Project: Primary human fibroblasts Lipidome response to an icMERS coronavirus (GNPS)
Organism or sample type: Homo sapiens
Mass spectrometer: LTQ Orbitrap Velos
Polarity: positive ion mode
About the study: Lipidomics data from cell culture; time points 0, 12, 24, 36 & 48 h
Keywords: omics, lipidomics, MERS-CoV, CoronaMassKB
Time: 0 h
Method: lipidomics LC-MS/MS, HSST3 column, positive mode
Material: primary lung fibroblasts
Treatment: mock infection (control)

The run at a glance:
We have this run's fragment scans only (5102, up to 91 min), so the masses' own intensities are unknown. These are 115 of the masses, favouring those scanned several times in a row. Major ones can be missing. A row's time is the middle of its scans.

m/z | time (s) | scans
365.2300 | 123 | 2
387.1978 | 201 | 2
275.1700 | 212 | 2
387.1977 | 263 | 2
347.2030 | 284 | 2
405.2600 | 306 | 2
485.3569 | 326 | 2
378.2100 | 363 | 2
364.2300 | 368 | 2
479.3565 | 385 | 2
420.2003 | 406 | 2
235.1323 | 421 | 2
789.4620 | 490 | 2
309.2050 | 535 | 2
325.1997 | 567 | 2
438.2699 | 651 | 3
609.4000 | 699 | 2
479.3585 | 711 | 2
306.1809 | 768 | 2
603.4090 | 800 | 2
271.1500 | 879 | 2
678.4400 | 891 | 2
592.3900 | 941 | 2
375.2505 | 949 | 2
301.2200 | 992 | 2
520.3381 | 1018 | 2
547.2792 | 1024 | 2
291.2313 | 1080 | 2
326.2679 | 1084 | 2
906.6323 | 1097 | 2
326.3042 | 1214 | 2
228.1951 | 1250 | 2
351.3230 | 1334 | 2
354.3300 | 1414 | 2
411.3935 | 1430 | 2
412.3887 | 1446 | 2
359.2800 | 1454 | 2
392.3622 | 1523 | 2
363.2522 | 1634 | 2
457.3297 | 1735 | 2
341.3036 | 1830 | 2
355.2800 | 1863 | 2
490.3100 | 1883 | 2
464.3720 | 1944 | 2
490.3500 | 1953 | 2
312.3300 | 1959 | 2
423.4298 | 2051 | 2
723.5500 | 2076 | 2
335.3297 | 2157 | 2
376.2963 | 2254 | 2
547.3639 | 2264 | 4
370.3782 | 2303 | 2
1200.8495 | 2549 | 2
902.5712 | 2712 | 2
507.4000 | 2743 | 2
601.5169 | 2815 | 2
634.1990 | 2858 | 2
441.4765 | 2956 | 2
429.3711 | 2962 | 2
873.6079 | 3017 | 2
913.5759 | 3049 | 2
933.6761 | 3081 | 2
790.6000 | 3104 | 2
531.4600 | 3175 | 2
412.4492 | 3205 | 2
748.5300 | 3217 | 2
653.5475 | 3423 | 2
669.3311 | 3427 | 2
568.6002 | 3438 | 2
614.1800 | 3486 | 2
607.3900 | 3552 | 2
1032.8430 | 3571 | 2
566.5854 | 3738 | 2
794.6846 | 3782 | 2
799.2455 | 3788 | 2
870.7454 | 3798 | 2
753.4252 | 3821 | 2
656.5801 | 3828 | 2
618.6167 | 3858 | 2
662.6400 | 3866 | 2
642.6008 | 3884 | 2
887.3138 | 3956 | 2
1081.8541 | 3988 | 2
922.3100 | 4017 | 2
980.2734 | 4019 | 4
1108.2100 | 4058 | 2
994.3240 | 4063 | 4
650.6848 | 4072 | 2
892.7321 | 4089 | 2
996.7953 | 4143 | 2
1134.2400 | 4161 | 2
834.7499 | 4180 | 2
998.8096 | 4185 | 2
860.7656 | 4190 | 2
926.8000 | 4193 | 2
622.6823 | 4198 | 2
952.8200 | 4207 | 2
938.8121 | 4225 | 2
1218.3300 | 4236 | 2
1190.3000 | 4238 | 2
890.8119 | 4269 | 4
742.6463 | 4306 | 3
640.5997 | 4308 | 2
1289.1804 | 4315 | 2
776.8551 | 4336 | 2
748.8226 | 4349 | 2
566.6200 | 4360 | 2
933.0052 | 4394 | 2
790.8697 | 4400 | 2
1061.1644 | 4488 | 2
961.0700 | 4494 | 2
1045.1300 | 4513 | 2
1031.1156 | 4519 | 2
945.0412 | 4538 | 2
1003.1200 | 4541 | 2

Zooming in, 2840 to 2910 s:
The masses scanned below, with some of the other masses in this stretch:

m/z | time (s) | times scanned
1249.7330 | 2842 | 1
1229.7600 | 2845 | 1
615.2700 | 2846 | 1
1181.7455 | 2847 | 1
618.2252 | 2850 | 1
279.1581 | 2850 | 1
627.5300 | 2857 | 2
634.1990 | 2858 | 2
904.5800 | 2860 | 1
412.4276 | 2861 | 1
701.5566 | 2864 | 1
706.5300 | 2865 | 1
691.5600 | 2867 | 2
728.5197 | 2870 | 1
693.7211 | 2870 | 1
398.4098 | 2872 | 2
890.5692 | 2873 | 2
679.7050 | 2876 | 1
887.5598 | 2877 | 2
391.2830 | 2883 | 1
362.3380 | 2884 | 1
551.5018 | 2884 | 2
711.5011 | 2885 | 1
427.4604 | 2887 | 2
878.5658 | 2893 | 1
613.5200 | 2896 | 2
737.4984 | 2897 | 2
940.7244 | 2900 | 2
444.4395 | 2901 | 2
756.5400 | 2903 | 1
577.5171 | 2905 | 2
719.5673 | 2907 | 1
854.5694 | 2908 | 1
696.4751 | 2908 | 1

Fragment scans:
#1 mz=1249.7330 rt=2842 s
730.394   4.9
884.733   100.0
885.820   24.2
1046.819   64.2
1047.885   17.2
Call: Best ion formula, uncertain: C60H110N2NaO23+. This scan alone may not settle the call.

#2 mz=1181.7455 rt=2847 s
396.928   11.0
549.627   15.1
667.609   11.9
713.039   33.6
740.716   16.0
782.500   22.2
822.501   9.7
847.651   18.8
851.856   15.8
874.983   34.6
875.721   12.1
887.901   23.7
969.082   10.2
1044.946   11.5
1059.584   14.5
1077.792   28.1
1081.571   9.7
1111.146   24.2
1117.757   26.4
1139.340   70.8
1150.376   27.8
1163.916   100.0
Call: Best ion formula, uncertain: C59H109N2O21+. This scan alone may not settle the call. Some main peaks are unassigned, so the spectrum may be mixed.

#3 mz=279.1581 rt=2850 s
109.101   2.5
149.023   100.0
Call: Tentatively Dibutyl phthalate, CCCCOC(=O)c1ccccc1C(=O)OCCCC or a related isomer (C16H22O4, [M+H]+). Confidence 0.52. Likely class: Benzene and substituted derivatives.
Assigned peaks:
149.023: C8H5O3+

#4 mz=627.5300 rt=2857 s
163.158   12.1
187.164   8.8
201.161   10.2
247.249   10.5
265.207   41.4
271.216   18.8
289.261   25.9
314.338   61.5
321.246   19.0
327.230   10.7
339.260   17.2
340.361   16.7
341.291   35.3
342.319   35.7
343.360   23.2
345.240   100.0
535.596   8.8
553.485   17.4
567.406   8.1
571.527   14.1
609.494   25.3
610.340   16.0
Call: Composition C41H71O4+; not identified further. This scan alone may not settle the call. Some main peaks are unassigned, so the spectrum may be mixed.

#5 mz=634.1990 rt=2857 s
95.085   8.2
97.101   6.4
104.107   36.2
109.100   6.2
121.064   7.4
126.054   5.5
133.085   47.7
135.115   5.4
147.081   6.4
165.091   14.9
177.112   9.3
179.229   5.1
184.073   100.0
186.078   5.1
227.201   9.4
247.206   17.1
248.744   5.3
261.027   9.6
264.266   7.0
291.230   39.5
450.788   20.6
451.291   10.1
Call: By mass alone: 109.100 C8H13+, 104.107 C5H14NO+, 97.101 C7H13+, 95.085 C7H11+. Possible markers: 104.107 (choline). No confident formula. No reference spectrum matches.

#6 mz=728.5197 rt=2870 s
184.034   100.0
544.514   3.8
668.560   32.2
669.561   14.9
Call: Best ion formula, uncertain: C40H75NO8P+. This scan alone may not settle the call.

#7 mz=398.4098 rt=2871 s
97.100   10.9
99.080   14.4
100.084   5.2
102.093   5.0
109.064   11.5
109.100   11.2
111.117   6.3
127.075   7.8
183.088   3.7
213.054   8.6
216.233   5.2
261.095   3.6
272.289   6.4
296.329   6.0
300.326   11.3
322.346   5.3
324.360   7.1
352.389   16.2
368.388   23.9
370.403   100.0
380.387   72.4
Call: By mass alone: 111.117 C8H15+, 109.100 C8H13+, 97.100 C7H13+. No confident formula. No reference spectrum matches.

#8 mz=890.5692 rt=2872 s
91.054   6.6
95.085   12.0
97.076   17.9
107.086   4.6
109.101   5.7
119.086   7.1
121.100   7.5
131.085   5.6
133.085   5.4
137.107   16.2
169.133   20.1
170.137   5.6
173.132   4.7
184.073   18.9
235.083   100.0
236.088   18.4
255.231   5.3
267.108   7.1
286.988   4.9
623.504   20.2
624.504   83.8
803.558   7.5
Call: By mass alone: 137.107 C8H13N2+, 131.085 C10H11+, 119.086 C9H11+, 109.101 C8H13+, 97.076 C5H9N2+, 95.085 C7H11+, 91.054 C7H7+. No confident formula. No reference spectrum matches.

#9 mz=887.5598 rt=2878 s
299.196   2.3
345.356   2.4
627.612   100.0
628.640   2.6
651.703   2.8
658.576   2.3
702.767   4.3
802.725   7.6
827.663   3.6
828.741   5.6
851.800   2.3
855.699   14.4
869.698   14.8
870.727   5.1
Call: Composition C47H84O13P+; not identified further. This scan alone may not settle the call.

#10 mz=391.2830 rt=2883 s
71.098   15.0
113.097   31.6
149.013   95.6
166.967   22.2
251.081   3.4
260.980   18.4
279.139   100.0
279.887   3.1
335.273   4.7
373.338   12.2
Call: Best ion formula, uncertain: C24H39O4+. This scan alone may not settle the call. Some main peaks are unassigned, so the spectrum may be mixed.

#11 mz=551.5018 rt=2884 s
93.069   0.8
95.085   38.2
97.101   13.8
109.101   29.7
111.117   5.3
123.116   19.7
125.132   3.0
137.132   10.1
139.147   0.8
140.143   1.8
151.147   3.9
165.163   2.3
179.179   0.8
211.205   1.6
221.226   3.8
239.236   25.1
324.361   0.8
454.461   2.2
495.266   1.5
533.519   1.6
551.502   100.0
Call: Composition C35H67O4+; not identified further. Confidence 1.00. Likely class: Glycerolipids.
Assigned peaks:
551.502: precursor
239.236: C16H31O+
221.226: C16H29+
211.205: C14H27O+
165.163: C12H21+
151.147: C11H19+
137.132: C10H17+
125.132: C9H17+
123.116: C9H15+
111.117: C8H15+
109.101: C8H13+
97.101: C7H13+
95.085: C7H11+

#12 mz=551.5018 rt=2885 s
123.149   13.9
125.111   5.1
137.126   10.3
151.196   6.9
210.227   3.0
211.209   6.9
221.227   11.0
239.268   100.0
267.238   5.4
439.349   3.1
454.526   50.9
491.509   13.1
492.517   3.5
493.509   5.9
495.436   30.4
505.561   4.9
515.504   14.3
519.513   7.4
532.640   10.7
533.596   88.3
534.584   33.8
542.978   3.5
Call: Composition C35H67O4+; not identified further. This scan alone may not settle the call.

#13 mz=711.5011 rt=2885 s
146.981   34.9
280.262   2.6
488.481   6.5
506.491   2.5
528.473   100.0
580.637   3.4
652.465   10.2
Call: Tentative formulas, best first: C37H73N2NaO7P+, score 0.26. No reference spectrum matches.

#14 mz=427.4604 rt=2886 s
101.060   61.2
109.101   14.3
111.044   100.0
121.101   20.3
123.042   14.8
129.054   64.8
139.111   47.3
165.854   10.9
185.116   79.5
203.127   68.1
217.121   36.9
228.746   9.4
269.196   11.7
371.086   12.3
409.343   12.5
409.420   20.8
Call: By mass alone: 121.101 C9H13+, 109.101 C8H13+. No confident formula. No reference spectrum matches.

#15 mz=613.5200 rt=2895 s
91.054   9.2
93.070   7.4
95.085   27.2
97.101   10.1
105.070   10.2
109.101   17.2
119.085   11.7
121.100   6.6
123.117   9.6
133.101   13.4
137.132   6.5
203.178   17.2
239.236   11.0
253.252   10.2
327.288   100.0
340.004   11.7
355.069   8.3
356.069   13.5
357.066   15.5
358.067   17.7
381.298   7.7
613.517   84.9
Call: Best ion formula, uncertain: C40H69O4+.
Assigned peaks:
613.517: precursor
381.298: C23H41O4+
327.288: C20H39O3+
253.252: C17H33O+
239.236: C16H31O+
203.178: C15H23+
137.132: C10H17+
133.101: C10H13+
123.117: C9H15+
121.100: C9H13+
119.085: C9H11+
109.101: C8H13+
105.070: C8H9+
97.101: C7H13+
95.085: C7H11+
93.070: C7H9+
91.054: C7H7+

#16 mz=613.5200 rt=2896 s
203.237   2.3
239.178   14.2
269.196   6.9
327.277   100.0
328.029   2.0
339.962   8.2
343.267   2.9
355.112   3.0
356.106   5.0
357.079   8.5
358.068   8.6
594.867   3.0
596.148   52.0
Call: Composition C40H69O4+; not identified further. This scan alone may not settle the call. Some main peaks are unassigned, so the spectrum may be mixed.

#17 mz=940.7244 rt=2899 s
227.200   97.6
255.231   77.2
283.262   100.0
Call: Tentatively CCCCCCCCCCCCCCCC(=O)OCCOCCOCCOCCOCCOCCOCCOCCOCCOCCOCCOC(=O)CCCCCCCCCCC or a related isomer (C50H98O14, [M+NH4]+). Confidence 0.52. Likely class: Glycerolipids.
Assigned peaks:
283.262: C18H35O2+
255.231: C16H31O2+
227.200: C14H27O2+
Chance of each structure for C50H98O14 [M+NH4]+:
0.39 CCCCCCCCCCCCCCCC(=O)OCCOCCOCCOCCOCCOCCOCCOCCOCCOCCOCCOC(=O)CCCCCCCCCCC
0.61 other

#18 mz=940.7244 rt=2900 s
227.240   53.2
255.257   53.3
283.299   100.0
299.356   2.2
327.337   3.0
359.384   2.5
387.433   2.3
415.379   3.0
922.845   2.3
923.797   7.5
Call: Composition C50H102NO14+; not identified further. This scan alone may not settle the call.

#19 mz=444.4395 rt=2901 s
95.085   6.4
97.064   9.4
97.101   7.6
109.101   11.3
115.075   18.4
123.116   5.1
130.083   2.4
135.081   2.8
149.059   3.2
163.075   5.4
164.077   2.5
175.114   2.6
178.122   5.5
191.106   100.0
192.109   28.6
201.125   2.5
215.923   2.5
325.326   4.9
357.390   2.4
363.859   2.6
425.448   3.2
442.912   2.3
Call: Best ion formula, uncertain: C27H58NO3+. This scan alone may not settle the call.

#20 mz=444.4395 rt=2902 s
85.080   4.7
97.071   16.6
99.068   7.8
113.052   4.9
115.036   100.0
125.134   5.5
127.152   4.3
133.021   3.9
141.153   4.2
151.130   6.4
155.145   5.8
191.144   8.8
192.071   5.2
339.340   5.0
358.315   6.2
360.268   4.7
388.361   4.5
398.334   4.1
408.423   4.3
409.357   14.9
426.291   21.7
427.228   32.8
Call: Best ion formula, uncertain: C27H58NO3+. This scan alone may not settle the call. Some main peaks are unassigned, so the spectrum may be mixed.

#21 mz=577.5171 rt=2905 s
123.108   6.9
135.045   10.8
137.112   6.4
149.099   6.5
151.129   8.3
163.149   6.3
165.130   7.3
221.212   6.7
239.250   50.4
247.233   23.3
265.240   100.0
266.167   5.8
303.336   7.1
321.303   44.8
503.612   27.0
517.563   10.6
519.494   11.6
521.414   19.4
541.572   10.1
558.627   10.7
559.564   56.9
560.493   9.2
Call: Best ion formula, uncertain: C37H69O4+. This scan alone may not settle the call.

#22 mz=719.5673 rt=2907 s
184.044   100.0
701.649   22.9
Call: Tentative formulas, best first: C39H80N2O7P+, score 0.09. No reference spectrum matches.

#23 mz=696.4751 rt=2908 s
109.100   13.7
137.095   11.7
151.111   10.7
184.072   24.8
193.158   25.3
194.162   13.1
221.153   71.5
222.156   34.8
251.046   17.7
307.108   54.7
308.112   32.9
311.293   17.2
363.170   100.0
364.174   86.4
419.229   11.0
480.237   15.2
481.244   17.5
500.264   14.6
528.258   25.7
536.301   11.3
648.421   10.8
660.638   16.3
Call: By mass alone: 109.100 C8H13+. No confident formula. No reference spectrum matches.

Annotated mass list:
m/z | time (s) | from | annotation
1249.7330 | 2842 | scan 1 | tentatively C60H110N2NaO23+
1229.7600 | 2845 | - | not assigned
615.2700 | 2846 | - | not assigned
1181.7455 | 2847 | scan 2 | tentatively C59H109N2O21+ (the spectrum may be mixed)
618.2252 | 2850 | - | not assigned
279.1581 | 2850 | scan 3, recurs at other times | tentatively Dibutyl phthalate or an isomer, C16H22O4 [M+H]+, usually a lab contaminant (perhaps background, or a peak's tail)
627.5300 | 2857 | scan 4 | probably C41H71O4+ (the spectrum may be mixed)
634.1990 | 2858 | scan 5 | not assigned
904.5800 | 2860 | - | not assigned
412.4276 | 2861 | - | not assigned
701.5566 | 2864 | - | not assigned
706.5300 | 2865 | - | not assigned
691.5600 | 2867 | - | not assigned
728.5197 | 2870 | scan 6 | tentatively C40H75NO8P+
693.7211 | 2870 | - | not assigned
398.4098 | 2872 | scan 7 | not assigned
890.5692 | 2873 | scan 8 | not assigned
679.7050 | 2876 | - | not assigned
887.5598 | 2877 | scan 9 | probably C47H84O13P+
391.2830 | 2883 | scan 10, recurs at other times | tentatively C24H39O4+ (the spectrum may be mixed) (perhaps background, or a peak's tail)
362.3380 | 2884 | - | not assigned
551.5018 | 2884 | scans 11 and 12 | C35H67O4+
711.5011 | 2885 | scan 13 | not assigned
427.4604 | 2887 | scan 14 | not assigned
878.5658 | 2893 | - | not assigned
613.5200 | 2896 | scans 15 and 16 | tentatively C40H69O4+
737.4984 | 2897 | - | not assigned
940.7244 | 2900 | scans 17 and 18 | tentatively CCCCCCCCCCCCCCCC(=O)OCCOCCOCCOCCOCCOCCOCCOCCOCCOCCOCCOC(=O)CCCCCCCCCCC or an isomer, C50H98O14 [M+NH4]+, usually a lab contaminant
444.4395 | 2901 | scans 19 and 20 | tentatively C27H58NO3+
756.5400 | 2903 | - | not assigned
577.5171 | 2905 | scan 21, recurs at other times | tentatively C37H69O4+ (perhaps background, or a peak's tail)
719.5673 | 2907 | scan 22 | not assigned
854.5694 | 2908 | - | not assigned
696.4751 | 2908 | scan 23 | not assigned